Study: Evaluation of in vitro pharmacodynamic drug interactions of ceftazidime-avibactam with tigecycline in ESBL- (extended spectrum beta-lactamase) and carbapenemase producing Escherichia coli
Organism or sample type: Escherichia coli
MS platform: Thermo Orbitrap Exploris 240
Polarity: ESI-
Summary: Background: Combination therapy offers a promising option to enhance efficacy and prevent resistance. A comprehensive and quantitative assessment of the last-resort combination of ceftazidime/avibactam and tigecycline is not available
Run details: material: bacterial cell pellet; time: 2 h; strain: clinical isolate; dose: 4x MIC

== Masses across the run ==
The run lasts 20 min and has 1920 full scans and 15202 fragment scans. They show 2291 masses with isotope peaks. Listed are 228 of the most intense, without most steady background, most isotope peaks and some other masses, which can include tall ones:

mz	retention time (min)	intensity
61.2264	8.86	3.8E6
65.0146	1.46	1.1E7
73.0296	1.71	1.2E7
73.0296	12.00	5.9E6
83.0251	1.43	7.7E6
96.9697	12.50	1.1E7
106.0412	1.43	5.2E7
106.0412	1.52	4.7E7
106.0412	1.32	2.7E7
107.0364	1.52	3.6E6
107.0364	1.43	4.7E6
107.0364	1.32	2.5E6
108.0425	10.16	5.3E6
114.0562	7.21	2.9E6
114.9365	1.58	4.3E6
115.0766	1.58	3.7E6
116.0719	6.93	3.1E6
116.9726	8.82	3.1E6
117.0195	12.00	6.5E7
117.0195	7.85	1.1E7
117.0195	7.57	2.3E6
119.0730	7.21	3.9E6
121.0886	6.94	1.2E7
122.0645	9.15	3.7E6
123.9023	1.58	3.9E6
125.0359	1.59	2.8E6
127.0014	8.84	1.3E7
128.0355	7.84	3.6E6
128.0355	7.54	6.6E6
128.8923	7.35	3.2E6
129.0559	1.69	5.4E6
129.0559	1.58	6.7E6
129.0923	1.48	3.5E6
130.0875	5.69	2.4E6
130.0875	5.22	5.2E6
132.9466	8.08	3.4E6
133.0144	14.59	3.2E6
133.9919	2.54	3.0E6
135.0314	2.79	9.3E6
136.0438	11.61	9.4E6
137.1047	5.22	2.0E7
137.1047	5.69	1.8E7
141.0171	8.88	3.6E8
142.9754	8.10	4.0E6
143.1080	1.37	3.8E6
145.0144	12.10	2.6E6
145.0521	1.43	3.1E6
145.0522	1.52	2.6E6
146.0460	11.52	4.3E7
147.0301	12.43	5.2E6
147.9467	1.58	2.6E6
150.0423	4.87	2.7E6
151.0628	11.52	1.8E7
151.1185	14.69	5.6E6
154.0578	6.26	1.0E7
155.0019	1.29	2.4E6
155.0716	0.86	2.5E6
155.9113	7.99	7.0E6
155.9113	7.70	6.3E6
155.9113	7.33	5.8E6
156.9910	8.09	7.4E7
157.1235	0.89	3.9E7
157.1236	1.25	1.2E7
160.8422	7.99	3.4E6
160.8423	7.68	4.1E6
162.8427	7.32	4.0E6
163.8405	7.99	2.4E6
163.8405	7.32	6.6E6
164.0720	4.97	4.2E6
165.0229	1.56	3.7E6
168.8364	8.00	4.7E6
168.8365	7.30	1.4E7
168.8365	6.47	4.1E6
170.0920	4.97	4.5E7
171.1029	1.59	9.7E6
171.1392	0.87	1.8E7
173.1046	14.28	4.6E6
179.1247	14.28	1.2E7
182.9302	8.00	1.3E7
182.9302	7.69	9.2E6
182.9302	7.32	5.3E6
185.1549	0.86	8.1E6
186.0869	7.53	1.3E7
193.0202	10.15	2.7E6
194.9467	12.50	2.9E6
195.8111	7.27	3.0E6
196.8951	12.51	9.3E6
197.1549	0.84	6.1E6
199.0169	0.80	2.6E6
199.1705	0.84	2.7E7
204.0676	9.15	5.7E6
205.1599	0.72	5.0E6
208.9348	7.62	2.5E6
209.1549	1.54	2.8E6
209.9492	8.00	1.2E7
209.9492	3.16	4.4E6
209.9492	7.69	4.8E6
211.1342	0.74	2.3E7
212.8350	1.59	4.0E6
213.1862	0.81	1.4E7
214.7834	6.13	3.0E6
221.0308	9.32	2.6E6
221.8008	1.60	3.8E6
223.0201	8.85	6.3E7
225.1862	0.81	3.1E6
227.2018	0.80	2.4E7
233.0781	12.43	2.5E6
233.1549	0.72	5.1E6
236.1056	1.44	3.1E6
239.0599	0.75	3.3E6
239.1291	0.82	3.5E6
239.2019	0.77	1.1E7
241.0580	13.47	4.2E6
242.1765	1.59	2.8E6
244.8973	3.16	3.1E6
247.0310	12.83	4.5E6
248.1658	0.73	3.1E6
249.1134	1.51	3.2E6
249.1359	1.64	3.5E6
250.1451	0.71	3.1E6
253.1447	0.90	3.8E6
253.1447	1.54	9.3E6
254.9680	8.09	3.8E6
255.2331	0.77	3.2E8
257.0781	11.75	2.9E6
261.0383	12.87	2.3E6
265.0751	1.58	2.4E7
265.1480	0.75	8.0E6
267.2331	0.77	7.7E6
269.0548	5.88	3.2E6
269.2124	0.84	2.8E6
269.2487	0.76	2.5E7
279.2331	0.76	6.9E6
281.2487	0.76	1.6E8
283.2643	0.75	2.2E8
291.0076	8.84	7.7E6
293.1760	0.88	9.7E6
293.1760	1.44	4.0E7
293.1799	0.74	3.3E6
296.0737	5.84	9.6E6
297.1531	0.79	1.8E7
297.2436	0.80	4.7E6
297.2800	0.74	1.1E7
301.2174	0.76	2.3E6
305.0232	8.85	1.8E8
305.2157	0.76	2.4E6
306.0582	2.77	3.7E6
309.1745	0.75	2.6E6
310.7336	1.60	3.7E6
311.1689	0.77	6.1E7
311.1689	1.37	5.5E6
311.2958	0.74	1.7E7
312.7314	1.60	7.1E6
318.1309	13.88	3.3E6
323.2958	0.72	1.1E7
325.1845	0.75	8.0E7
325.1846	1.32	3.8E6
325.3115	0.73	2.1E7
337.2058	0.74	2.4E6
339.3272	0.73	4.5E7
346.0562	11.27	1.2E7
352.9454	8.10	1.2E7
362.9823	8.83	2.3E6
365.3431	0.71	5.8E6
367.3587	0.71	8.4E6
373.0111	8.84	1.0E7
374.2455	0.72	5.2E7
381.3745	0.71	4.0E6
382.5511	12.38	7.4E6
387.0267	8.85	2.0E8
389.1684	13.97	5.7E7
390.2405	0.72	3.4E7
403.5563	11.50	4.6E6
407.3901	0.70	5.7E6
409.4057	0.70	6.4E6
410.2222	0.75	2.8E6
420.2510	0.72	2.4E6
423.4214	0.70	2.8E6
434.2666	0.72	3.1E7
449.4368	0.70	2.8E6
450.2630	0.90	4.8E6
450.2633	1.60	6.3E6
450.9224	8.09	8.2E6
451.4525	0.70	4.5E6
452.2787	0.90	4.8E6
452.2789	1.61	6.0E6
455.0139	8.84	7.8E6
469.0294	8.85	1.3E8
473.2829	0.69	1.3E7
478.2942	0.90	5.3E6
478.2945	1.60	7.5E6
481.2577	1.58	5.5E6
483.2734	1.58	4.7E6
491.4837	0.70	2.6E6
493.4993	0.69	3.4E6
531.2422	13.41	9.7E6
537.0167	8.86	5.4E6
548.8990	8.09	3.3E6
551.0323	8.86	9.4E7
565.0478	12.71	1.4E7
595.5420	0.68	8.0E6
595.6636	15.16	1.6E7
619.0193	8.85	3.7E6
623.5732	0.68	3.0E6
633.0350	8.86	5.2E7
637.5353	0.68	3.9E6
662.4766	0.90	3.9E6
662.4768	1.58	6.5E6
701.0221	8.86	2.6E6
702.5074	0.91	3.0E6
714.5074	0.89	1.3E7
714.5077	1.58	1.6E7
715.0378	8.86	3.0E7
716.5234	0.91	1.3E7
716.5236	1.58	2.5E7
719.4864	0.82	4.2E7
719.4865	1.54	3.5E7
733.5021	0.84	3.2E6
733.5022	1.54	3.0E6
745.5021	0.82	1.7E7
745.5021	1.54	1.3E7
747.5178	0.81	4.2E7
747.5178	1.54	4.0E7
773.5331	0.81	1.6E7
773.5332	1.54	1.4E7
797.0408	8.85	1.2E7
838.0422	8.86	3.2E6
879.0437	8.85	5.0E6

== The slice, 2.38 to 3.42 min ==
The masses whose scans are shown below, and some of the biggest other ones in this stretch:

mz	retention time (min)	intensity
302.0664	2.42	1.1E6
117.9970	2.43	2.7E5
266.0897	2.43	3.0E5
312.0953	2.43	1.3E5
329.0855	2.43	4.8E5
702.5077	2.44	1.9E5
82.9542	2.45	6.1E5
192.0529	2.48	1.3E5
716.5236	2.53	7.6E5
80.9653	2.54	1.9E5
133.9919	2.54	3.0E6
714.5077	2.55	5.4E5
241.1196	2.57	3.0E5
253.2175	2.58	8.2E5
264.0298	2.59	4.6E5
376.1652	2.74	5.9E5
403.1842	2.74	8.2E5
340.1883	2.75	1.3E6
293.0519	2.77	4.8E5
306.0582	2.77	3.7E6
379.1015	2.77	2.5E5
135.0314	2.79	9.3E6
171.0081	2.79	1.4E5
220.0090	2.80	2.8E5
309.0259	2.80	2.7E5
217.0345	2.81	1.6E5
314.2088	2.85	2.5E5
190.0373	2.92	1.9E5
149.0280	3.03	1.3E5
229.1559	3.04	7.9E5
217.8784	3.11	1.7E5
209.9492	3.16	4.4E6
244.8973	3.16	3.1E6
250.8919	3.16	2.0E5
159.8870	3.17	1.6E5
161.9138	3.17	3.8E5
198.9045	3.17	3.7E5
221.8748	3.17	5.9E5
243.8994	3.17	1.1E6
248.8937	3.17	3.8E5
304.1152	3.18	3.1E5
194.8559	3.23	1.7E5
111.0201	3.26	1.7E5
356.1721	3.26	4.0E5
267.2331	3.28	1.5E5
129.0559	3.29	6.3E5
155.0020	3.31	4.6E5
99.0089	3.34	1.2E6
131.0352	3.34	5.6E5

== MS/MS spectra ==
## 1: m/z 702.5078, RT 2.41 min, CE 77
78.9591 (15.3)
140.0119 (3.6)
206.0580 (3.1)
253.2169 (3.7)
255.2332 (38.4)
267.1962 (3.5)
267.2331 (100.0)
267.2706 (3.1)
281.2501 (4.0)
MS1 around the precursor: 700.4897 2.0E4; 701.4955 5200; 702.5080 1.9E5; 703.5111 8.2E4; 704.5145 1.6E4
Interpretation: [M-H]- of PE 16:0_17:1, C38H74NO8P (rule-based lipid annotation). Chain lengths come from the fragments; sn-positions and double-bond positions are open.
Peaks: 78.9591 O3P- | 255.2332 C16H31O2- | 267.2331 C17H31O2-

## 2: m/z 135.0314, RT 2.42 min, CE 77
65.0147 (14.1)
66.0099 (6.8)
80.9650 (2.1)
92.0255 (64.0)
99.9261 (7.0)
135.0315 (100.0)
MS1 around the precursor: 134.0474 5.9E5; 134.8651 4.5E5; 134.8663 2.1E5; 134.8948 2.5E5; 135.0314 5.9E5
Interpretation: Composition C5H3N4O-; not identified further. Likely class: Imidazopyrimidines.
Peaks: 65.0147 C3HN2- (loss of C2H2N2O) | 92.0255 C4H2N3- (loss of HNCO) | 135.0315 precursor

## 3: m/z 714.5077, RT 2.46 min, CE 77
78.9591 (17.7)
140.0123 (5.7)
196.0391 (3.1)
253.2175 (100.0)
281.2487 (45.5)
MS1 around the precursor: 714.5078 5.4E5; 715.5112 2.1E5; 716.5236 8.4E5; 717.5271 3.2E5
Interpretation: phosphatidylethanolamine; PE 16:1_18:1; C39H74NO8P; [M-H]-. Double-bond positions are not determined.
Peaks: 78.9591 O3P- | 140.0123 C2H7NO4P- | 253.2175 C16H29O2- | 281.2487 C18H33O2-

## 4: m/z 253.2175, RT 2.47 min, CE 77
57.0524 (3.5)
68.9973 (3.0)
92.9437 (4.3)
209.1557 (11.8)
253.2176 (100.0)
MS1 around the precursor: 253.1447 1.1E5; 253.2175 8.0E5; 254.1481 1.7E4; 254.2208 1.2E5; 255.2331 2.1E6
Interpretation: Composition C16H29O2-; not identified further. May be an in-source fragment.
Peaks: 209.1557 C13H21O2- (loss of C3H8) | 253.2176 precursor

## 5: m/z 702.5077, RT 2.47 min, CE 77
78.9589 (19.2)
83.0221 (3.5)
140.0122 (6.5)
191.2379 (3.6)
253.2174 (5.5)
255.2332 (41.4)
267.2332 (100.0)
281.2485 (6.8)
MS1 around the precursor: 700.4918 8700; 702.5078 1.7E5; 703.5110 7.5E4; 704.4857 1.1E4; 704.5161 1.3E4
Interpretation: PE 16:0_17:1, C38H74NO8P, [M-H]-; phosphatidylethanolamine by its class-specific fragments. Double-bond positions are not determined.
Peaks: 78.9589 O3P- | 140.0122 C2H7NO4P- | 253.2174 C16H29O2- | 255.2332 C16H31O2- | 267.2332 C17H31O2- | 281.2485 C18H33O2-

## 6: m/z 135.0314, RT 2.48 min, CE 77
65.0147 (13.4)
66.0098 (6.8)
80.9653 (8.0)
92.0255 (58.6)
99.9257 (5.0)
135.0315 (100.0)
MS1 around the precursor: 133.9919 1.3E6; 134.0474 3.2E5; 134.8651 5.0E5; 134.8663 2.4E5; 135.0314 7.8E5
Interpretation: Composition C5H3N4O-; not identified further. Likely class: Imidazopyrimidines.
Peaks: 65.0147 C3HN2- (loss of C2H2N2O) | 92.0255 C4H2N3- (loss of HNCO) | 135.0315 precursor

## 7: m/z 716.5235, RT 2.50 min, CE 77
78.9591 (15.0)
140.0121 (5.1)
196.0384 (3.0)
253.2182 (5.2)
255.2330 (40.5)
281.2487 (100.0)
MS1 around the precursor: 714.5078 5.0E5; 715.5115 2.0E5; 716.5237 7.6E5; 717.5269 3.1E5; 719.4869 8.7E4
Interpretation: [M-H]- of PE 16:0_18:1, C39H76NO8P (rule-based lipid annotation). Chain lengths come from the fragments; sn-positions and double-bond positions are open.
Peaks: 78.9591 O3P- | 140.0121 C2H7NO4P- | 253.2182 C16H29O2- | 255.2330 C16H31O2- | 281.2487 C18H33O2-

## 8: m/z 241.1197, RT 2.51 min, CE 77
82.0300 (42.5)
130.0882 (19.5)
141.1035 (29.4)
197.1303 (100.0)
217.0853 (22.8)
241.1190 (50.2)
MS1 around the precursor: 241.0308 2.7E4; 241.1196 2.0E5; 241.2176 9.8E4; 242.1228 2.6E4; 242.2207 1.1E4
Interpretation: C11H17N2O4-; most likely C11H18N2O4 as [M-H]-. No structure assigned. Likely class: Carboxylic acids and derivatives.
Possible structures for C11H18N2O4 [M-H]- (probability): Pyroglutamylleucine, CC(C)CC(NC(=O)C1CCC(=O)N1)C(=O)O: 0.48 | PyroglutamylIsoleucine, CCC(C)C(NC(=O)C1CCC(=O)N1)C(=O)O: 0.14 | 2-[(5-oxopyrrolidine-2-carbonyl)amino]hexanoic acid, CCCCC(NC(=O)C1CCC(=O)N1)C(=O)O: 0.09 | none of these: 0.29
Peaks: 82.0300 C4H4NO- | 130.0882 C6H12NO2- | 141.1035 C7H13N2O- | 197.1303 C10H17N2O2- (loss of CO2) | 241.1190 precursor

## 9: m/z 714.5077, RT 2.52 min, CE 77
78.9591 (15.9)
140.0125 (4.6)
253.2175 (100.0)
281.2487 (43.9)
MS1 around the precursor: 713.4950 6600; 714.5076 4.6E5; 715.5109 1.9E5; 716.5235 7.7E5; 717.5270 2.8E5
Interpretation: phosphatidylethanolamine; PE 16:1_18:1; C39H74NO8P; [M-H]-. Chain lengths come from the fragments; sn-positions and double-bond positions are open.
Peaks: 78.9591 O3P- | 140.0125 C2H7NO4P- | 253.2175 C16H29O2- | 281.2487 C18H33O2-

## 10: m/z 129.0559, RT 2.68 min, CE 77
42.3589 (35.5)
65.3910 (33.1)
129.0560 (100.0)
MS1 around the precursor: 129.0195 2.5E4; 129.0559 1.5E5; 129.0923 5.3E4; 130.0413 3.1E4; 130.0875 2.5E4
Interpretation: Composition C6H9O3-; not identified further. A better scan would help confirm this.

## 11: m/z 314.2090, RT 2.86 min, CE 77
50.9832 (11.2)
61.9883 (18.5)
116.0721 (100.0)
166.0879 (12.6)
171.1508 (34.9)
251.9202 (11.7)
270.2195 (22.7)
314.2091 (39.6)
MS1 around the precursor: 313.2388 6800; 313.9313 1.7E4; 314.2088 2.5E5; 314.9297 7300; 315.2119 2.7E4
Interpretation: Composition C15H28N3O4-; not identified further. Likely class: Polypeptides.
Peaks: 116.0721 C5H10NO2- | 166.0879 C9H12NO2- | 171.1508 C9H19N2O- | 270.2195 C14H28N3O2- (loss of CO2) | 314.2091 precursor

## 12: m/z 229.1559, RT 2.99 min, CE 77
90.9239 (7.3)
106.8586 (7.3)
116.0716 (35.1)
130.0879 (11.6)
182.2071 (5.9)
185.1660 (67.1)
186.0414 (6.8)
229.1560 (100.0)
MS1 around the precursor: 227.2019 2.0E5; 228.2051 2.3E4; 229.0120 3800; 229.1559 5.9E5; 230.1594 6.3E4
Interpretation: C11H21N2O3-; most likely C11H22N2O3 as [M-H]-. No structure assigned. Likely class: Carboxylic acids and derivatives.
Possible structures for C11H22N2O3 [M-H]- (probability): Valylleucine, CC(C)CC(NC(=O)C(N)C(C)C)C(=O)O: 0.24 | ValylIsoleucine, CCC(C)C(NC(=O)C(N)C(C)C)C(=O)O: 0.15 | Leucylvaline, CC(C)CC(N)C(=O)NC(C(=O)O)C(C)C: 0.03 | none of these: 0.58
Peaks: 116.0716 C5H10NO2- | 130.0879 C6H12NO2- (loss of C5H9NO) | 185.1660 C10H21N2O- (loss of CO2) | 229.1560 precursor

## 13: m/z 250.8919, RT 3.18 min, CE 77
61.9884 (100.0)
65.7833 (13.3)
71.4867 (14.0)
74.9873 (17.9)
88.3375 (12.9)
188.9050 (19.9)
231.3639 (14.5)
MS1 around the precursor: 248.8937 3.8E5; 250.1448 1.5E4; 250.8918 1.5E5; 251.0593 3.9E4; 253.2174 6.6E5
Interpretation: Likely inorganic or metal-containing ion. A better scan would help confirm this.

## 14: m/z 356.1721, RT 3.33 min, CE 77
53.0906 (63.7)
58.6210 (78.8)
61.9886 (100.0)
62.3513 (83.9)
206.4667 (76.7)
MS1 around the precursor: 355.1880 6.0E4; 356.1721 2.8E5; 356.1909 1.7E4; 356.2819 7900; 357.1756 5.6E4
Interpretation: Ion formula probably C17H26NO7-. A better scan would help confirm this. Some main peaks are unassigned, so the spectrum may be mixed.

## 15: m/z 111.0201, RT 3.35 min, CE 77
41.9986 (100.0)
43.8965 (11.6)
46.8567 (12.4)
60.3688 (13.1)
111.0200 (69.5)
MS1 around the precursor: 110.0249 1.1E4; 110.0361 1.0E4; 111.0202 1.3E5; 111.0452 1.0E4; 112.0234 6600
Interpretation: Composition C4H3N2O2-; not identified further. A better scan would help confirm this.
Peaks: 41.9986 CNO- (loss of C3H3NO) | 111.0200 precursor

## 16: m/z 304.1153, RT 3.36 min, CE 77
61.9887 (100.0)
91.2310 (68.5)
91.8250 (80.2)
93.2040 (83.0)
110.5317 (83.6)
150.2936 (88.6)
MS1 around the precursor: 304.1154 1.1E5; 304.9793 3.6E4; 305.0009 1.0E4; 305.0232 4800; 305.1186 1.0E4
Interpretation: Ion formula probably C11H18N3O7-. A better scan would help confirm this. Some main peaks are unassigned, so the spectrum may be mixed.

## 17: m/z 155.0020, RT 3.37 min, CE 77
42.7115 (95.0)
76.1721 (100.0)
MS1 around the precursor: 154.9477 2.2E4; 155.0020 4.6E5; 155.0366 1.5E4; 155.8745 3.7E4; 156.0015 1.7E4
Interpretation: Ion formula probably C3H7O5S-. A better scan would help confirm this.

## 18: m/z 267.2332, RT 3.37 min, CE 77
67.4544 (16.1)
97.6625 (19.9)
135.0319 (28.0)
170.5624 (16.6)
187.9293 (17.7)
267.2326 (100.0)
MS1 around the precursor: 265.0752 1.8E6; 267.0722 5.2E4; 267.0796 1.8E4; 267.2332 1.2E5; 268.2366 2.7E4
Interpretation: Ion formula probably C17H31O2-. A better scan would help confirm this.

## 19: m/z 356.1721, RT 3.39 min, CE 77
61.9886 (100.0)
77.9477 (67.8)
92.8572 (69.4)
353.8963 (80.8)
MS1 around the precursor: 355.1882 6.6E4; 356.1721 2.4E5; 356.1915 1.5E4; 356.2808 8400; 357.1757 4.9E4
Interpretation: Ion formula probably C17H26NO7-. A better scan would help confirm this. Some main peaks are unassigned, so the spectrum may be mixed.

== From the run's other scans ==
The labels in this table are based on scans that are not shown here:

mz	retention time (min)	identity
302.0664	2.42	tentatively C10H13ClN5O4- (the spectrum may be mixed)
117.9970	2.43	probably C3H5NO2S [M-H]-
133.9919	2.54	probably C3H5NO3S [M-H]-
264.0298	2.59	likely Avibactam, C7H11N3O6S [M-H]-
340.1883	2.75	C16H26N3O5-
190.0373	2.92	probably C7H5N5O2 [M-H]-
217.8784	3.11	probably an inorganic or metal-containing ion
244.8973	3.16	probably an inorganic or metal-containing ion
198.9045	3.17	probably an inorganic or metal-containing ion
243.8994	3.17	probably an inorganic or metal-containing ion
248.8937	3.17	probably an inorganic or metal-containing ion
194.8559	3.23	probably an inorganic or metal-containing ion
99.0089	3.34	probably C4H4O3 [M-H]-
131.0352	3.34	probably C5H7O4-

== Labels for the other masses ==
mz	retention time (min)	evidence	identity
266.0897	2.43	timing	probably [M-H]- of the molecule that gives 302.0664 (tentatively C10H13N5O4)
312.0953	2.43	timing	probably [M+HCOO]- of the molecule that gives 302.0664 (tentatively C10H13N5O4)
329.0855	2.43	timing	probably [M+NO3]- of the molecule that gives 302.0664 (tentatively C10H13N5O4)
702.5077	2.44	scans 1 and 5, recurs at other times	PE 16:0_17:1, C38H74NO8P [M-H]- (perhaps background, or a peak's tail)
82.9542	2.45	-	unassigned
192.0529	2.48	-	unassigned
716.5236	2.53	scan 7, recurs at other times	PE 16:0_18:1, C39H76NO8P [M-H]- (perhaps background, or a peak's tail)
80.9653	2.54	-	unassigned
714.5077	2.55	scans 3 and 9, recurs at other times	PE 16:1_18:1, C39H74NO8P [M-H]- (perhaps background, or a peak's tail)
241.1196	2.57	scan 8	probably C11H18N2O4 [M-H]-
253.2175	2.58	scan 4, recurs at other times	C16H29O2- (perhaps background, or a peak's tail)
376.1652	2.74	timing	probably [M+Cl]- of the molecule that gives 340.1883 (C16H27N3O5)
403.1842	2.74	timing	probably [M+NO3]- of the molecule that gives 340.1883 (C16H27N3O5)
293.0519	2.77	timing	probably [2M+Na-2H]- of the molecule that gives 135.0314 (C5H4N4O)
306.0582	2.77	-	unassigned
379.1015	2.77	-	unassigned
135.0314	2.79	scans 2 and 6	C5H3N4O-, which with 171.0081, 217.0345 and 293.0519 fits [M-H]- of C5H4N4O
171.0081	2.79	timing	probably [M+Cl]- of the molecule that gives 135.0314 (C5H4N4O)
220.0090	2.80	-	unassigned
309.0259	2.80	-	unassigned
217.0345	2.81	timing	probably [M-H+CH3COONa]- of the molecule that gives 135.0314 (C5H4N4O)
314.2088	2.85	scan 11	C15H28N3O4-
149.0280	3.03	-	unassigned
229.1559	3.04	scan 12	probably C11H22N2O3 [M-H]-
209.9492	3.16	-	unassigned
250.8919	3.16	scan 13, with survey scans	probably an isotope peak of 248.8937
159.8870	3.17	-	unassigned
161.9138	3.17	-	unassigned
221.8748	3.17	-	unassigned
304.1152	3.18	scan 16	tentatively C11H18N3O7- (the spectrum may be mixed)
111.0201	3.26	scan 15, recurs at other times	probably C4H3N2O2- (perhaps background, or a peak's tail)
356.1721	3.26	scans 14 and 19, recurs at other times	tentatively C17H26NO7- (the spectrum may be mixed) (perhaps background, or a peak's tail)
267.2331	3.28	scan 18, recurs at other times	tentatively C17H31O2- (perhaps background, or a peak's tail)
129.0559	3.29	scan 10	probably C6H9O3-
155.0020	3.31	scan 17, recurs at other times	tentatively C3H7O5S- (perhaps background, or a peak's tail)

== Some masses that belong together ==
- At 2.42 min, 4 masses probably come from one molecule, C10H13N5O4: 302.0664 [M+Cl]-, 266.0897 [M-H]-, 312.0953 [M+HCOO]- and 329.0855 [M+NO3]-.
- At 2.75 min, 3 masses probably come from one molecule, C16H27N3O5: 340.1883 [M-H]-, 376.1652 [M+Cl]- and 403.1842 [M+NO3]-.
- At 2.79 min, 4 masses probably come from one molecule, C5H4N4O: 135.0314 [M-H]-, 171.0081 [M+Cl]-, 217.0345 [M-H+CH3COONa]- and 293.0519 [2M+Na-2H]-.